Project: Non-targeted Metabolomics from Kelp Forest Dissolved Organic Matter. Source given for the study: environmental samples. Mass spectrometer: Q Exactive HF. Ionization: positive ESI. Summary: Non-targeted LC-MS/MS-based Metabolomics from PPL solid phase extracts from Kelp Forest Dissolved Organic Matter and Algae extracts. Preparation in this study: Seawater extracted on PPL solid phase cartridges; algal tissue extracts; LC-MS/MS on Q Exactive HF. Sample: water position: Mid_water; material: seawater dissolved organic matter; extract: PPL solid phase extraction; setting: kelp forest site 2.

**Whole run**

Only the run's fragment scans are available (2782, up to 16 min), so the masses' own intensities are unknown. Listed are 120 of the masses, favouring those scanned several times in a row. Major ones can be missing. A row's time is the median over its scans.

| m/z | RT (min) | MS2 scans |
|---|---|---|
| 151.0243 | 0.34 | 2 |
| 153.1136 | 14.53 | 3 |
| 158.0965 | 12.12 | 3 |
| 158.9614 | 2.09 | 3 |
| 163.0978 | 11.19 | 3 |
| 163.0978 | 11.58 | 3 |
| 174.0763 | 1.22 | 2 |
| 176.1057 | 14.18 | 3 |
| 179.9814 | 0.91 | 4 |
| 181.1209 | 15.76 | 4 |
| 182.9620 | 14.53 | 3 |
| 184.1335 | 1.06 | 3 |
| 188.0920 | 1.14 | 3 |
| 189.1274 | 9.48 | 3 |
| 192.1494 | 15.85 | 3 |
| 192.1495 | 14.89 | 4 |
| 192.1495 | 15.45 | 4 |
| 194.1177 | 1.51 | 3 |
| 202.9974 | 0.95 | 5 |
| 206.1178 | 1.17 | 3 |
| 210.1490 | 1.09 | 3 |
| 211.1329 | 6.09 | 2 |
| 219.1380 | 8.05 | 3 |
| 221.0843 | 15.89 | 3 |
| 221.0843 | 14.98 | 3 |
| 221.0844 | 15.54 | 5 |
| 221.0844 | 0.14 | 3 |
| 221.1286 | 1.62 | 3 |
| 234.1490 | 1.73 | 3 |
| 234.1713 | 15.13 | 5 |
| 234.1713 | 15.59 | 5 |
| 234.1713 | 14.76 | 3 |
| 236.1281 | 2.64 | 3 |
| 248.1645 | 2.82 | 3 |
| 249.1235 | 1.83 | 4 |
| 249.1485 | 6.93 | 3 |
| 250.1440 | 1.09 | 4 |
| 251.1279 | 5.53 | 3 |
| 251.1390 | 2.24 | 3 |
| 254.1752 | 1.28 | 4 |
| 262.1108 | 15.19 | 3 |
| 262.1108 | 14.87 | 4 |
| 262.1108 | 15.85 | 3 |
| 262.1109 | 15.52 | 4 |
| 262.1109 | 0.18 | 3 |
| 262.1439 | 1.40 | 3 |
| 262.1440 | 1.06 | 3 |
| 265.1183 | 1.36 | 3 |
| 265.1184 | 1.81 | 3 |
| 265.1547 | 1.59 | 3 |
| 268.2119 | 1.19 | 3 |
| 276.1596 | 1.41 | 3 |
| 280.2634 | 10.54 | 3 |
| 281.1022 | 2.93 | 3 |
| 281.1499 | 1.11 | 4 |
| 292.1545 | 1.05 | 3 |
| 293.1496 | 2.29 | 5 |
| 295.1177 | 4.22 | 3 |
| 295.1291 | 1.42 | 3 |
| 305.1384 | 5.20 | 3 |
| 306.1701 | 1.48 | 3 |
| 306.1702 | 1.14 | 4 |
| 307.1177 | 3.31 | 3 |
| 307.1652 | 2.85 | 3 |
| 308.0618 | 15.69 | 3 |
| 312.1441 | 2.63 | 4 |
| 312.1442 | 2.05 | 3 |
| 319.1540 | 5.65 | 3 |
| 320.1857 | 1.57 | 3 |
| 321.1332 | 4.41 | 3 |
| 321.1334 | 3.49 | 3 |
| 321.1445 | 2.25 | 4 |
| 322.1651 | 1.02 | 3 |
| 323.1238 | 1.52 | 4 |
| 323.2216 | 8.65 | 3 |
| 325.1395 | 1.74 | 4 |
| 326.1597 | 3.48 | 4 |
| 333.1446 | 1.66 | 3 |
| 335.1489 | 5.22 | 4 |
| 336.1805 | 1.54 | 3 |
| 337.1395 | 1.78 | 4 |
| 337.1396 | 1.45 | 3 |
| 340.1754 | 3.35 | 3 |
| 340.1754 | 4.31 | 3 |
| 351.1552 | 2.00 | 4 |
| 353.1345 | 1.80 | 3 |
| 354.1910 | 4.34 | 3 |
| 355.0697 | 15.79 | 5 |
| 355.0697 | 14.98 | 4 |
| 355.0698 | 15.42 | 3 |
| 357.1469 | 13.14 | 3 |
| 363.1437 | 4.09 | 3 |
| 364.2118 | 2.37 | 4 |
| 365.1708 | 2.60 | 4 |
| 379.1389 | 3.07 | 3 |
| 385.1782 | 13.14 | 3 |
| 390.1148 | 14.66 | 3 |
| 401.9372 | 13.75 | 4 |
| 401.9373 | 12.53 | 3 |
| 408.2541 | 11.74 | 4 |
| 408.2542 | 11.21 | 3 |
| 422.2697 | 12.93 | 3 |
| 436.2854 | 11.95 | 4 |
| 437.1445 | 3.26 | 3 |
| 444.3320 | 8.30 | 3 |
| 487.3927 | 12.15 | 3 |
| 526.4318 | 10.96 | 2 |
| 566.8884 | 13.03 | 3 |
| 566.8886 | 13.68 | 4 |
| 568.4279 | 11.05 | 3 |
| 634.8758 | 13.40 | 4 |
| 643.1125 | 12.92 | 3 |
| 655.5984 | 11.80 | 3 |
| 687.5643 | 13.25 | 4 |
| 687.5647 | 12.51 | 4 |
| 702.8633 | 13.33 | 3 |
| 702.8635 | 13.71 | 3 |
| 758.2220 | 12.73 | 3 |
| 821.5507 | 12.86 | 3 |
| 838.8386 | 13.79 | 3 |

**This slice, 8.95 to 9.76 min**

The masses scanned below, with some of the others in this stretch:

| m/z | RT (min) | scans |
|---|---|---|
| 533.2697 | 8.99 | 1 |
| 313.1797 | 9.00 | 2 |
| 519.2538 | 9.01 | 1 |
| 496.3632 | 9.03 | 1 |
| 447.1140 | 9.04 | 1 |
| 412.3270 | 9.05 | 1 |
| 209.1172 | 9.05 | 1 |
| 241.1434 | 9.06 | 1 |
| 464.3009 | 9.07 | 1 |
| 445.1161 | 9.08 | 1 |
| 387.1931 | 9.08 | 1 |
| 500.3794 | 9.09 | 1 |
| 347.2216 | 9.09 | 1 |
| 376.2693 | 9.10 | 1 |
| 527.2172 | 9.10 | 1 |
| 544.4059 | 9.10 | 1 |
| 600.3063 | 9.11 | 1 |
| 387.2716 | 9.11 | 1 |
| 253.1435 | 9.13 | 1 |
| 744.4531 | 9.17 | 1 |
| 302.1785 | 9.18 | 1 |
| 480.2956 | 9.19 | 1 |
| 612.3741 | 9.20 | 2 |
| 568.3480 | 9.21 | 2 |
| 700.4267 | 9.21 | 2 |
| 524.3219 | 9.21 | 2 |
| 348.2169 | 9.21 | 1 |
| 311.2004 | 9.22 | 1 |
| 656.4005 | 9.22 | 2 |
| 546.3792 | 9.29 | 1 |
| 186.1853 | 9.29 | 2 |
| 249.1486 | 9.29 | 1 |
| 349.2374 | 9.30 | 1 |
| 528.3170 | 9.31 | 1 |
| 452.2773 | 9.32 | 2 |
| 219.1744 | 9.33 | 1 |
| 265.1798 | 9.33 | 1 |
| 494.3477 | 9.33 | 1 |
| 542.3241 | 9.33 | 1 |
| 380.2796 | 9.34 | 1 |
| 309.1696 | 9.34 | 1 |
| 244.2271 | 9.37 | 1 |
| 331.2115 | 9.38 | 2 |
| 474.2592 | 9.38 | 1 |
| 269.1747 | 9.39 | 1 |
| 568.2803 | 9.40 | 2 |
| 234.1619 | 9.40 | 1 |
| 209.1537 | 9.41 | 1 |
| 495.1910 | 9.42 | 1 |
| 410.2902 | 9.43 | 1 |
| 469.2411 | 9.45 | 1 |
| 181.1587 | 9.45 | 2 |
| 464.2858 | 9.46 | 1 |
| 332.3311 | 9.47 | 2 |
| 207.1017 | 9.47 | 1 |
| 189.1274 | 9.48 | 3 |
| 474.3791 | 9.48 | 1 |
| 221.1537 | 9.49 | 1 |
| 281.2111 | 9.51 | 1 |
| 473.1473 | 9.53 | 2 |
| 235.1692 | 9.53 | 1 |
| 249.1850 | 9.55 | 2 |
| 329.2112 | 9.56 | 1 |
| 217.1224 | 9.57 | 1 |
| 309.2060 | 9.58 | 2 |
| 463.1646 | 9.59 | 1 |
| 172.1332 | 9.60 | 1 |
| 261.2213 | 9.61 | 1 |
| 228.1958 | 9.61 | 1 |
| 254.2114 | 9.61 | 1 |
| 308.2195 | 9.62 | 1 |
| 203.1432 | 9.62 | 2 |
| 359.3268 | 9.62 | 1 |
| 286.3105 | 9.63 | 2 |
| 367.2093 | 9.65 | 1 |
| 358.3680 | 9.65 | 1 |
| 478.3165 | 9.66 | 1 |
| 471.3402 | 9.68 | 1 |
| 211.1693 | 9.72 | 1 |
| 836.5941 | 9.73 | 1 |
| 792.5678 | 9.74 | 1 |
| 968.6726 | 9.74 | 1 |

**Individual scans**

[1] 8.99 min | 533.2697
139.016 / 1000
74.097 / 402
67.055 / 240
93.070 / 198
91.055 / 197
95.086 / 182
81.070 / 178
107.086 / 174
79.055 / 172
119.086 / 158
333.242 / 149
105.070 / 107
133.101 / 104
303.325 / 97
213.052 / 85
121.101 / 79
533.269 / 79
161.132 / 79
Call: Small ions: 133.101 C10H13+, 121.101 C9H13+, 119.086 C9H11+, 107.086 C8H11+, 105.070 C8H9+, 95.086 C7H11+, 93.070 C7H9+, 91.055 C7H7+, 81.070 C6H9+, 79.055 C6H7+, 74.097 C4H12N+, 67.055 C5H7+. Commonly read as 91.055 (benzyl or tropylium), though other structures fit. No formula scored well. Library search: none.

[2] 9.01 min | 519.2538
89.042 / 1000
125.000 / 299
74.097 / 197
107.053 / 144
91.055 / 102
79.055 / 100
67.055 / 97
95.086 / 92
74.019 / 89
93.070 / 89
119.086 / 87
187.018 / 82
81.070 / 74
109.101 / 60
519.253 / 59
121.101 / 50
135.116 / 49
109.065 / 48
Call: Tentative composition C25H44O7PS+. Estimated probability 0.70.
Peak formulas, by exact mass:
- 67.055: C5H7+
- 79.055: C6H7+
- 81.070: C6H9+
- 89.042: C4H9S+
- 91.055: C7H7+
- 93.070: C7H9+
- 95.086: C7H11+
- 107.053: C4H11OS+
- 109.065: C7H9O+
- 109.101: C8H13+
- 119.086: C9H11+
- 121.101: C9H13+
- 125.000: C2H6O4P+
- 135.116: C10H15+
- 519.253: C25H44O7PS+ precursor

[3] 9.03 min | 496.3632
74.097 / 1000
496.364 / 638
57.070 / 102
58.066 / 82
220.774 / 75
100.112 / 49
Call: Tentative composition C28H50NO6+. Estimated probability 0.81.
Peak formulas, by exact mass:
- 57.070: C4H9+
- 58.066: C3H8N+
- 74.097: C4H12N+
- 100.112: C6H14N+
- 496.364: C28H50NO6+ precursor

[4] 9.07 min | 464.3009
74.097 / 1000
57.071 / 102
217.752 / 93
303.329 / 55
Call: Small ions: 74.097 C4H12N+. Candidate ion formulas, none certain: C26H42NO6+, score 0.37. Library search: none.

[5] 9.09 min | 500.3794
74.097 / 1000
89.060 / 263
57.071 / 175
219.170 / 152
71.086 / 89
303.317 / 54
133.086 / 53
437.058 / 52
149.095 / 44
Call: Tentative composition C24H54NO9+. Estimated probability 0.82.
Peak formulas, by exact mass:
- 57.071: C4H9+
- 71.086: C5H11+
- 89.060: C4H9O2+
- 133.086: C6H13O3+

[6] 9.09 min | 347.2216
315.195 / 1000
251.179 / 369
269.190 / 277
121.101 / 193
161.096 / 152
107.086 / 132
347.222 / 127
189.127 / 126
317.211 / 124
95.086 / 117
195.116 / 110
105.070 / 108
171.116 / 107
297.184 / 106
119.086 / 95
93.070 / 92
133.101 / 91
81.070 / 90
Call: C21H31O4+; most likely C21H30O4 as [M+H]+. No structure assigned.

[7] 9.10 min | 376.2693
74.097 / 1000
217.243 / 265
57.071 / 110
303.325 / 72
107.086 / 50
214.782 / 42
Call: Tentative composition C19H38NO6+. Estimated probability 0.77.
Peak formulas, by exact mass:
- 57.071: C4H9+
- 74.097: C4H12N+
- 107.086: C8H11+

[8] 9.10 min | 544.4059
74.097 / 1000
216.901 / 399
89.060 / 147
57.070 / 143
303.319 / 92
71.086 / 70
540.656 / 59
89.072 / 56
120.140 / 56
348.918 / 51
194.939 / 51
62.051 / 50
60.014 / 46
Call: Small ions: 89.060 C4H9O2+, 74.097 C4H12N+, 71.086 C5H11+, 57.070 C4H9+. No formula scored well. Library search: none.

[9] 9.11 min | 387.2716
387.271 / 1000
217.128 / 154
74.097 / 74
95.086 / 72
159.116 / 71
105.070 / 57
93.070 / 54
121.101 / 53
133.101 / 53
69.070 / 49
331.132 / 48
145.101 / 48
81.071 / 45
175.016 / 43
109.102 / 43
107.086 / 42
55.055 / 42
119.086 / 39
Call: Small ions: 145.101 C11H13+, 133.101 C10H13+, 121.101 C9H13+, 119.086 C9H11+, 109.102 C8H13+, 107.086 C8H11+, 105.070 C8H9+, 95.086 C7H11+, 93.070 C7H9+, 81.071 C6H9+, 74.097 C4H12N+, 69.070 C5H9+. No formula scored well. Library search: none.

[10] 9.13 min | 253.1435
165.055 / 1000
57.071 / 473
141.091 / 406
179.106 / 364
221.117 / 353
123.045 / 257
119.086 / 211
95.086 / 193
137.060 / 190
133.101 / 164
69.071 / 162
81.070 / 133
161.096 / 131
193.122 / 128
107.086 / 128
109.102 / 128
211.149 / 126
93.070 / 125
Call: C14H21O4+; most likely C14H20O4 as [M+H]+. No structure assigned. Estimated probability 0.82.
Peak formulas, by exact mass:
- 57.071: C4H9+ (loss of C10H12O4)
- 69.071: C5H9+ (loss of C9H12O4)
- 81.070: C6H9+ (loss of C8H12O4)
- 93.070: C7H9+ (loss of C7H12O4)
- 95.086: C7H11+ (loss of C7H10O4)
- 107.086: C8H11+ (loss of C6H10O4)
- 109.102: C8H13+ (loss of C6H8O4)
- 119.086: C9H11+ (loss of C5H10O4)
- 123.045: C7H7O2+ (loss of C7H14O2)
- 133.101: C10H13+ (loss of C4H8O4)
- 137.060: C8H9O2+ (loss of C6H12O2)
- 141.091: C8H13O2+ (loss of C6H8O2)
- 161.096: C11H13O+ (loss of C3H8O3)
- 165.055: C9H9O3+ (loss of C5H12O)
- 179.106: C11H15O2+ (loss of C3H6O2)
- 193.122: C12H17O2+ (loss of C2H4O2)
- 221.117: C13H17O3+ (loss of CH4O)

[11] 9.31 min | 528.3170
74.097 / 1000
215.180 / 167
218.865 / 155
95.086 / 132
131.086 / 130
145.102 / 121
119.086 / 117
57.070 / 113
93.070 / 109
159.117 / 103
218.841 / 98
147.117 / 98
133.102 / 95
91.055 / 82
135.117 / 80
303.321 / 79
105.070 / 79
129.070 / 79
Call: Candidate ion formulas, none certain: C27H46NO9+, score 0.78. Under C27H46NO9+: peaks explained: 215.180 C16H23+, 159.117 C12H15+, 147.117 C11H15+, 145.102 C11H13+, 135.117 C10H15+, 133.102 C10H13+, 131.086 C10H11+, 129.070 C10H9+, 119.086 C9H11+, 105.070 C8H9+, 95.086 C7H11+, 93.070 C7H9+, 91.055 C7H7+, 74.097 C4H12N+, 57.070 C4H9+. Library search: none.

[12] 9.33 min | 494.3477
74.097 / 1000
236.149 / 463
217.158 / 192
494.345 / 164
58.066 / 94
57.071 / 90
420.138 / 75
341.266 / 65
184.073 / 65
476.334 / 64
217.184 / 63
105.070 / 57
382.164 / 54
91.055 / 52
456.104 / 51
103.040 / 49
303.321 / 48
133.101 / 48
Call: Lipid: LDGTS 18:4 (C28H47NO6, [M+H]+).
Peak formulas, by exact mass:
- 57.071: C4H9+
- 58.066: C3H8N+
- 74.097: C4H12N+
- 91.055: C7H7+
- 103.040: C4H7O3+
- 105.070: C8H9+
- 133.101: C10H13+
- 494.345: C28H48NO6+ precursor

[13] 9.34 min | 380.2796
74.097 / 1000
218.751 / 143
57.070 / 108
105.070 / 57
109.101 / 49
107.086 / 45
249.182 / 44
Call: Ion formula C22H38NO4+; adduct and structure open. Estimated probability 0.99.
Peak formulas, by exact mass:
- 57.070: C4H9+
- 74.097: C4H12N+
- 105.070: C8H9+
- 107.086: C8H11+
- 109.101: C8H13+

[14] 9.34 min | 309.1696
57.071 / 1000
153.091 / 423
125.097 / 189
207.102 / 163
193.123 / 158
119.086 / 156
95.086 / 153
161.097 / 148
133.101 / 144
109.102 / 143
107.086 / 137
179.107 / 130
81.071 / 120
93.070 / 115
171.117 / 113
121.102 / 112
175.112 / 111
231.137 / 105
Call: Ion formula C17H25O5+; adduct and structure open. Estimated probability 1.00.
Peak formulas, by exact mass:
- 57.071: C4H9+
- 81.071: C6H9+
- 93.070: C7H9+
- 95.086: C7H11+
- 107.086: C8H11+
- 109.102: C8H13+
- 119.086: C9H11+ (loss of C8H14O5)
- 121.102: C9H13+ (loss of C8H12O5)
- 125.097: C8H13O+ (loss of C9H12O4)
- 133.101: C10H13+ (loss of C7H12O5)
- 153.091: C9H13O2+ (loss of C8H12O3)
- 161.097: C11H13O+ (loss of C6H12O4)
- 171.117: C13H15+ (loss of C4H10O5)
- 175.112: C12H15O+ (loss of C5H10O4)
- 179.107: C11H15O2+ (loss of C6H10O3)
- 193.123: C12H17O2+ (loss of C5H8O3)
- 207.102: C12H15O3+ (loss of C5H10O2)

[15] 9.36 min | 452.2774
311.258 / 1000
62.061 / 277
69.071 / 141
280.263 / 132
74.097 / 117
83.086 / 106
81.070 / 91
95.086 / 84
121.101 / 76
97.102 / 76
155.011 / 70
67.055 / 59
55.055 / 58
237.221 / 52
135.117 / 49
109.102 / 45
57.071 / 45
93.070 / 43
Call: [M+H]+ of LPE 16:1, C21H42NO7P (rule-based lipid annotation).
Peak formulas, by exact mass:
- 55.055: C4H7+
- 57.071: C4H9+
- 62.061: C2H8NO+
- 67.055: C5H7+
- 69.071: C5H9+
- 74.097: C4H12N+
- 81.070: C6H9+
- 83.086: C6H11+
- 93.070: C7H9+
- 95.086: C7H11+
- 97.102: C7H13+
- 109.102: C8H13+
- 121.101: C9H13+
- 135.117: C10H15+
- 155.011: C3H8O5P+
- 280.263: C18H34NO+ (loss of C3H9O6P)

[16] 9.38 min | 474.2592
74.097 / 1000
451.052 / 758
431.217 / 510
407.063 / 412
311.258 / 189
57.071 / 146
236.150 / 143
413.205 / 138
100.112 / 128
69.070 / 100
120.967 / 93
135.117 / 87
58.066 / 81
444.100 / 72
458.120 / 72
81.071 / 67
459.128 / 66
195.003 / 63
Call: Elutes with scan 15, and together they fit one molecule, C21H42NO7P, as [M+H]+ there and [M+Na]+ here. The ion is then C21H42NNaO7P+.
Peak formulas, by exact mass:
- 57.071: C4H9+
- 58.066: C3H8N+
- 69.070: C5H9+
- 74.097: C4H12N+
- 81.071: C6H9+
- 100.112: C6H14N+
- 135.117: C10H15+
- 195.003: C3H9NaO6P+
- 431.217: C19H37NaO7P+ (loss of C2H5N)

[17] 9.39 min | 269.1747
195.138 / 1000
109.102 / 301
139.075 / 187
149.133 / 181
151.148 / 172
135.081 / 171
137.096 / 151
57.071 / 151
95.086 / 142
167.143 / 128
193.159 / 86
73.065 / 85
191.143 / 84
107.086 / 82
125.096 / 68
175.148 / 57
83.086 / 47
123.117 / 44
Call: C15H25O4+; most likely C15H24O4 as [M+H]+. No structure assigned. Estimated probability 0.91.
Peak formulas, by exact mass:
- 57.071: C4H9+
- 73.065: C4H9O+ (loss of C11H16O3)
- 83.086: C6H11+ (loss of C9H14O4)
- 95.086: C7H11+ (loss of C8H14O4)
- 107.086: C8H11+ (loss of C7H14O4)
- 109.102: C8H13+ (loss of C7H12O4)
- 123.117: C9H15+ (loss of C6H10O4)
- 125.096: C8H13O+ (loss of C7H12O3)
- 135.081: C9H11O+ (loss of C6H14O3)
- 137.096: C9H13O+ (loss of C6H12O3)
- 139.075: C8H11O2+ (loss of C7H14O2)
- 149.133: C11H17+ (loss of C4H8O4)
- 151.148: C11H19+ (loss of C4H6O4)
- 167.143: C11H19O+ (loss of C4H6O3)
- 175.148: C13H19+ (loss of C2H6O4)
- 191.143: C13H19O+ (loss of C2H6O3)
- 193.159: C13H21O+ (loss of C2H4O3)
- 195.138: C12H19O2+ (loss of C3H6O2)

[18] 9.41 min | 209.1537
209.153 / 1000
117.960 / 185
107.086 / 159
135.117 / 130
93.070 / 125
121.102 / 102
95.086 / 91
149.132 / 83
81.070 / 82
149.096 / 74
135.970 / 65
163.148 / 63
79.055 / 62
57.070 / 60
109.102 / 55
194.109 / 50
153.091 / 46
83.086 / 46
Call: C13H21O2+; most likely C13H20O2 as [M+H]+. No structure assigned. Estimated probability 0.91.
Peak formulas, by exact mass:
- 57.070: C4H9+ (loss of C9H12O2)
- 79.055: C6H7+ (loss of C7H14O2)
- 81.070: C6H9+ (loss of C7H12O2)
- 83.086: C6H11+ (loss of C7H10O2)
- 93.070: C7H9+ (loss of C6H12O2)
- 95.086: C7H11+ (loss of C6H10O2)
- 107.086: C8H11+ (loss of C5H10O2)
- 109.102: C8H13+ (loss of C5H8O2)
- 121.102: C9H13+ (loss of C4H8O2)
- 135.117: C10H15+ (loss of C3H6O2)
- 149.096: C10H13O+ (loss of C3H8O)
- 149.132: C11H17+ (loss of C2H4O2)
- 153.091: C9H13O2+ (loss of C4H8)
- 163.148: C12H19+ (loss of CH2O2)
- 209.153: C13H21O2+ precursor

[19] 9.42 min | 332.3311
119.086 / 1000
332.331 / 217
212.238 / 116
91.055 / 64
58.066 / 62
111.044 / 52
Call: Likely dodecyl-[(4-ethylphenyl)methyl]-dimethylazanium, CCCCCCCCCCCC[N+](C)(C)Cc1ccc(CC)cc1 or a close isomer (C23H42N, [M]+). Estimated probability 0.70.
Peak formulas, by exact mass:
- 58.066: C3H8N+
- 91.055: C7H7+
- 119.086: C9H11+
- 212.238: C14H30N+ (loss of C9H12)
- 332.331: C23H42N+ precursor

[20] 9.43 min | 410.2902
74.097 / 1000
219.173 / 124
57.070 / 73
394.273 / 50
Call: Tentative composition C23H40NO5+. Estimated probability 0.83.
Peak formulas, by exact mass:
- 57.070: C4H9+
- 74.097: C4H12N+

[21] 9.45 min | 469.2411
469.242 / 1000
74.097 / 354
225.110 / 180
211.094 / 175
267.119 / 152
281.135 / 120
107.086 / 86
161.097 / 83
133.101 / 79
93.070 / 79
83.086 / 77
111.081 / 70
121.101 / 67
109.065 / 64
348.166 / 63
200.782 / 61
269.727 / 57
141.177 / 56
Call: Ion formula C22H38NaO9+; adduct and structure open. This scan alone may not settle the call.

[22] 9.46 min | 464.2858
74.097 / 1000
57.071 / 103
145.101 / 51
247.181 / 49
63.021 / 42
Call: Tentative composition C22H42NO9+. Another ion of the same compound would help confirm this. Estimated probability 0.85.
Peak formulas, by exact mass:
- 57.071: C4H9+
- 145.101: C11H13+

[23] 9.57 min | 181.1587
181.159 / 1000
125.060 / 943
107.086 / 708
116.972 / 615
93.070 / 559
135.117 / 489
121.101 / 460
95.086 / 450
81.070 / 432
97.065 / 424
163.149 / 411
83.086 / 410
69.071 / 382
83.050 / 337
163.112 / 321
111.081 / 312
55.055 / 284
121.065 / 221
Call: Ion formula C12H21O+; adduct and structure open. Estimated probability 1.00.
Peak formulas, by exact mass:
- 55.055: C4H7+ (loss of C8H14O)
- 69.071: C5H9+ (loss of C7H12O)
- 81.070: C6H9+ (loss of C6H12O)
- 83.050: C5H7O+ (loss of C7H14)
- 83.086: C6H11+ (loss of C6H10O)
- 93.070: C7H9+ (loss of C5H12O)
- 95.086: C7H11+ (loss of C5H10O)
- 97.065: C6H9O+ (loss of C6H12)
- 107.086: C8H11+ (loss of C4H10O)
- 111.081: C7H11O+ (loss of C5H10)
- 121.101: C9H13+ (loss of C3H8O)
- 135.117: C10H15+ (loss of C2H6O)
- 163.149: C12H19+ (loss of H2O)
- 181.159: C12H21O+ precursor

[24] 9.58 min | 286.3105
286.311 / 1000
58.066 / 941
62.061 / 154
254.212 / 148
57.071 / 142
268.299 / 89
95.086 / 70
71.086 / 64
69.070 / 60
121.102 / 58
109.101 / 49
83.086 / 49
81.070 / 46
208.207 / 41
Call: C18H40NO+; most likely C18H39NO as [M+H]+. No structure assigned. Estimated probability 0.83.
Peak formulas, by exact mass:
- 57.071: C4H9+
- 58.066: C3H8N+
- 62.061: C2H8NO+
- 69.070: C5H9+
- 71.086: C5H11+
- 81.070: C6H9+
- 83.086: C6H11+
- 95.086: C7H11+
- 109.101: C8H13+
- 286.311: C18H40NO+ precursor

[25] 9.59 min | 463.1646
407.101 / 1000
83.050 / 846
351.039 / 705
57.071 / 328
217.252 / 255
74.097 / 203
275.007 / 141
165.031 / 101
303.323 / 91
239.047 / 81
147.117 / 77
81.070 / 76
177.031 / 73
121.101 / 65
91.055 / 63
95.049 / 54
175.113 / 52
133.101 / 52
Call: C20H33O8P2+; most likely C20H32O8P2 as [M+H]+. No structure assigned.

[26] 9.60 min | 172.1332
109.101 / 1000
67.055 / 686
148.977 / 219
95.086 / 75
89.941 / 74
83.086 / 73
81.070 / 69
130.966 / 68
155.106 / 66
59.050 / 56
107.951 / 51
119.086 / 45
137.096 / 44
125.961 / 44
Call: C9H18NO2+; most likely C9H14O2 as [M+NH4]+. No structure assigned. Estimated probability 0.81.
Peak formulas, by exact mass:
- 59.050: C3H7O+ (loss of C6H11NO)
- 67.055: C5H7+ (loss of C4H11NO2)
- 81.070: C6H9+ (loss of C3H9NO2)
- 83.086: C6H11+ (loss of C3H7NO2)
- 95.086: C7H11+ (loss of C2H7NO2)
- 109.101: C8H13+ (loss of CH5NO2)
- 119.086: C9H11+ (loss of 2 H2O + NH3)
- 137.096: C9H13O+ (loss of H2O + NH3)
- 155.106: C9H15O2+ (loss of NH3)

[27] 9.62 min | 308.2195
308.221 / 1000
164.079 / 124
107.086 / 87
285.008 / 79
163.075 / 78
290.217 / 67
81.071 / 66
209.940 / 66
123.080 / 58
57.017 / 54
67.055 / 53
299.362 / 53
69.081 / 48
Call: Ion formula C16H31NNaO3+; adduct and structure open. Another ion of the same compound would help confirm this.

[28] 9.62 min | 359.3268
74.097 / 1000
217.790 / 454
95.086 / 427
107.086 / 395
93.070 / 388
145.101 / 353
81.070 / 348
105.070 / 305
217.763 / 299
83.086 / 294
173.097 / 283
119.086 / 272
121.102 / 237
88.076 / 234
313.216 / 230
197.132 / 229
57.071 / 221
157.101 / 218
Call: Tentative composition C20H43N2O3+. This spectrum alone may not be enough to confirm it. Estimated probability 0.63.
Peak formulas, by exact mass:
- 57.071: C4H9+
- 74.097: C4H12N+
- 81.070: C6H9+
- 83.086: C6H11+
- 88.076: C4H10NO+
- 93.070: C7H9+
- 95.086: C7H11+
- 105.070: C8H9+
- 107.086: C8H11+
- 119.086: C9H11+
- 121.102: C9H13+
- 145.101: C11H13+
- 157.101: C12H13+

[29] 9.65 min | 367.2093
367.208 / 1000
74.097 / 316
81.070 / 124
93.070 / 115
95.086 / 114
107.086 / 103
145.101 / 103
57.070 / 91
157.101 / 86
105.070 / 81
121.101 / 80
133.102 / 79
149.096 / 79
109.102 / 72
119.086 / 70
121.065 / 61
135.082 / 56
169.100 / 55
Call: Tentative composition C18H32NaO6+. Another ion of the same compound would help confirm this. Estimated probability 0.62.
Peak formulas, by exact mass:
- 57.070: C4H9+
- 81.070: C6H9+
- 93.070: C7H9+
- 95.086: C7H11+
- 105.070: C8H9+
- 107.086: C8H11+
- 109.102: C8H13+
- 119.086: C9H11+
- 121.065: C8H9O+
- 121.101: C9H13+
- 133.102: C10H13+
- 135.082: C9H11O+
- 145.101: C11H13+
- 149.096: C10H13O+
- 157.101: C12H13+
- 367.208: C18H32NaO6+ precursor

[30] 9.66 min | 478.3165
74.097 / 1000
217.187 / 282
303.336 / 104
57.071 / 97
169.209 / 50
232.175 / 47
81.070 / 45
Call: Small ions: 74.097 C4H12N+. Candidate ion formulas, none certain: C27H44NO6+, score 0.29. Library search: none.

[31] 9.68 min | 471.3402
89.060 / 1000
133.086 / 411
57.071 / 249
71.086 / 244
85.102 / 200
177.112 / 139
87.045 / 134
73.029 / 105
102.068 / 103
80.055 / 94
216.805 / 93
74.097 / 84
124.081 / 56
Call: Small ions: 133.086 C6H13O3+, 89.060 C4H9O2+, 87.045 C4H7O2+, 85.102 C6H13+, 74.097 C4H12N+, 73.029 C3H5O2+, 71.086 C5H11+. Commonly read as 133.086 (polyethylene glycol unit), 89.060 (polyethylene glycol unit), though other structures fit. No formula scored well. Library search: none.

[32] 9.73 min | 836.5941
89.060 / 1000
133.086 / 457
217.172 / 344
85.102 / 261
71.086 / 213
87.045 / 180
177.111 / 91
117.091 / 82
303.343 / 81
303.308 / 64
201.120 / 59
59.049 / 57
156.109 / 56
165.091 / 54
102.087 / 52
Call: C40H86NO16+; most likely C40H82O16 as [M+NH4]+. No structure assigned. Estimated probability 0.88.
Chance of each structure for C40H82O16 [M+NH4]+:
- CCCCCCCCCCOCCOCCOCCOCCOCCOCCOCCOCCOCCOCCOCCOCCOCCOCCOCCO, p=0.48
- not listed, p=0.52
Peak formulas, by exact mass:
- 59.049: C3H7O+
- 71.086: C5H11+
- 85.102: C6H13+
- 87.045: C4H7O2+
- 89.060: C4H9O2+
- 117.091: C6H13O2+
- 133.086: C6H13O3+
- 165.091: C10H13O2+

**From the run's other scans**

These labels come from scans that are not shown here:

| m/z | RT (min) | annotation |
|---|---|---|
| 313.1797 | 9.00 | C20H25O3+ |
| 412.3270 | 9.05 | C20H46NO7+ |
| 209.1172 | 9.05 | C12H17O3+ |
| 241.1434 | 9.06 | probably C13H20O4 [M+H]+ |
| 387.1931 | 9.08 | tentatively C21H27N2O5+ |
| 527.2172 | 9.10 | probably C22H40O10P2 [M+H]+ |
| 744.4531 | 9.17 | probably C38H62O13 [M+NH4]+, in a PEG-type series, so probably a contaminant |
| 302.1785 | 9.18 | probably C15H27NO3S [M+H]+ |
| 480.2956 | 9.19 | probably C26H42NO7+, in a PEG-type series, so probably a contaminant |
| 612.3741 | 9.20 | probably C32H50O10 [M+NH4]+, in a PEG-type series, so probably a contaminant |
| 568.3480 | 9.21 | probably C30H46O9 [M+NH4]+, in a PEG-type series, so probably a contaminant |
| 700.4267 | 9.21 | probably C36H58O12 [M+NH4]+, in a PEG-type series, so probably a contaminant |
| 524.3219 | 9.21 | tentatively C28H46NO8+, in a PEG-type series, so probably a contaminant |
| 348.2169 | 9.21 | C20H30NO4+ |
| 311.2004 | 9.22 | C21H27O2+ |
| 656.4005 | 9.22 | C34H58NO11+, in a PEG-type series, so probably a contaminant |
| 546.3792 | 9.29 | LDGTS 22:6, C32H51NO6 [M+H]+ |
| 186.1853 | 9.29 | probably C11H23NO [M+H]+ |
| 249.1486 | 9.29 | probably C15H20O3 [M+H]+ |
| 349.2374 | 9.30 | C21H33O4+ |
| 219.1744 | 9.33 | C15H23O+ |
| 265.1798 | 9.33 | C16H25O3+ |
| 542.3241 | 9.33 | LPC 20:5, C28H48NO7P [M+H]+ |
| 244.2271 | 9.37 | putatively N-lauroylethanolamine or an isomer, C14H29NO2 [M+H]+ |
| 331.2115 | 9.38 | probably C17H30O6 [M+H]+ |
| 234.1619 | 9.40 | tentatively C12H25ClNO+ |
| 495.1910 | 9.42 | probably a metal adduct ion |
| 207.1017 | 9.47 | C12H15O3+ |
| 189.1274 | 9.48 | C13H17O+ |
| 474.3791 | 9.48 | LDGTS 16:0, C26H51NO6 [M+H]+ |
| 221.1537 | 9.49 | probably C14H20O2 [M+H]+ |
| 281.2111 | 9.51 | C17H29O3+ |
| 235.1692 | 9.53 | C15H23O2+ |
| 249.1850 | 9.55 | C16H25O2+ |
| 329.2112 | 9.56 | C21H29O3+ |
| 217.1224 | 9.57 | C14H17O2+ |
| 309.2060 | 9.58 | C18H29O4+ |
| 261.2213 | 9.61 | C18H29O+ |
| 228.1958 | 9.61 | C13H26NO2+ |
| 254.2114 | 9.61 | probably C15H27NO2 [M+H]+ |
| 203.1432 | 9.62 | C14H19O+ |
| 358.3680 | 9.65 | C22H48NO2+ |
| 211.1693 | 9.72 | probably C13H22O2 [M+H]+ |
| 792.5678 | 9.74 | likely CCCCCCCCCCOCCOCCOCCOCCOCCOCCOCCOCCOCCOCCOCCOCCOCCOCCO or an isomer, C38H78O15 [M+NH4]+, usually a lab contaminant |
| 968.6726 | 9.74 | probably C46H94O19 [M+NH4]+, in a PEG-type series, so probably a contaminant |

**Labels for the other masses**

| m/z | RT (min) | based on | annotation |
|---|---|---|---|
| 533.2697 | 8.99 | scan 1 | unknown |
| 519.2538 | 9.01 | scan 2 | tentatively C25H44O7PS+ |
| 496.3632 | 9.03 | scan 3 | tentatively C28H50NO6+ |
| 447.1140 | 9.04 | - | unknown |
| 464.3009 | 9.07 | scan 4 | unknown |
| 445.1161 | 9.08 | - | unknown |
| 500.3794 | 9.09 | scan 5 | tentatively C24H54NO9+ |
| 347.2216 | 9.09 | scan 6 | probably C21H30O4 [M+H]+ |
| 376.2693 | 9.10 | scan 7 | tentatively C19H38NO6+ |
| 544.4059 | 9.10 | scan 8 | unknown |
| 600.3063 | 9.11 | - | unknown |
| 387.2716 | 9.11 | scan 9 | unknown |
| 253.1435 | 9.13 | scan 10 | probably C14H20O4 [M+H]+ |
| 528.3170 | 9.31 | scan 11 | unknown |
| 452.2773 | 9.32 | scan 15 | LPE 16:1, C21H42NO7P [M+H]+ |
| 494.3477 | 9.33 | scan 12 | LDGTS 18:4, C28H47NO6 [M+H]+ |
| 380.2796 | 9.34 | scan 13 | C22H38NO4+ |
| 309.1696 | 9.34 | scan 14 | C17H25O5+ |
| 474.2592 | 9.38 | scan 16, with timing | probably [M+Na]+ of the molecule that gives 452.2773 (LPE 16:1) |
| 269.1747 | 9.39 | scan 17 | probably C15H24O4 [M+H]+ |
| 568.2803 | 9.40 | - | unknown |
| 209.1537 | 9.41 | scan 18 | probably C13H20O2 [M+H]+ |
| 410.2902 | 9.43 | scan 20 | tentatively C23H40NO5+ |
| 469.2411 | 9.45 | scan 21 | probably C22H38NaO9+ |
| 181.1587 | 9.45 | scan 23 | C12H21O+ |
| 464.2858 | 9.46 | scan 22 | tentatively C22H42NO9+ |
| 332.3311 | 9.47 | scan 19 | likely dodecyl-[(4-ethylphenyl)methyl]-dimethylazanium or an isomer, C23H42N [M]+, usually a lab contaminant |
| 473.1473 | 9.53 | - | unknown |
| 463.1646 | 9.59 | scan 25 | probably C20H32O8P2 [M+H]+ |
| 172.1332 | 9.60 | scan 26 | probably C9H14O2 [M+NH4]+ |
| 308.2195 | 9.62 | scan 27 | probably C16H31NNaO3+ |
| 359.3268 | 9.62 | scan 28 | tentatively C20H43N2O3+ |
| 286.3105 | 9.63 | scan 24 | probably C18H39NO [M+H]+ |
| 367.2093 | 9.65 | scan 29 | tentatively C18H32NaO6+ |
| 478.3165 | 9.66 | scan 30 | unknown |
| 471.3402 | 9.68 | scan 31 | unknown |
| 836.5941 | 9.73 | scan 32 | probably C40H82O16 [M+NH4]+, in a PEG-type series, so probably a contaminant |

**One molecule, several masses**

- At 9.32 min, 2 masses probably come from one molecule, LPE 16:1 (C21H42NO7P): 452.2773 [M+H]+ and 474.2592 [M+Na]+.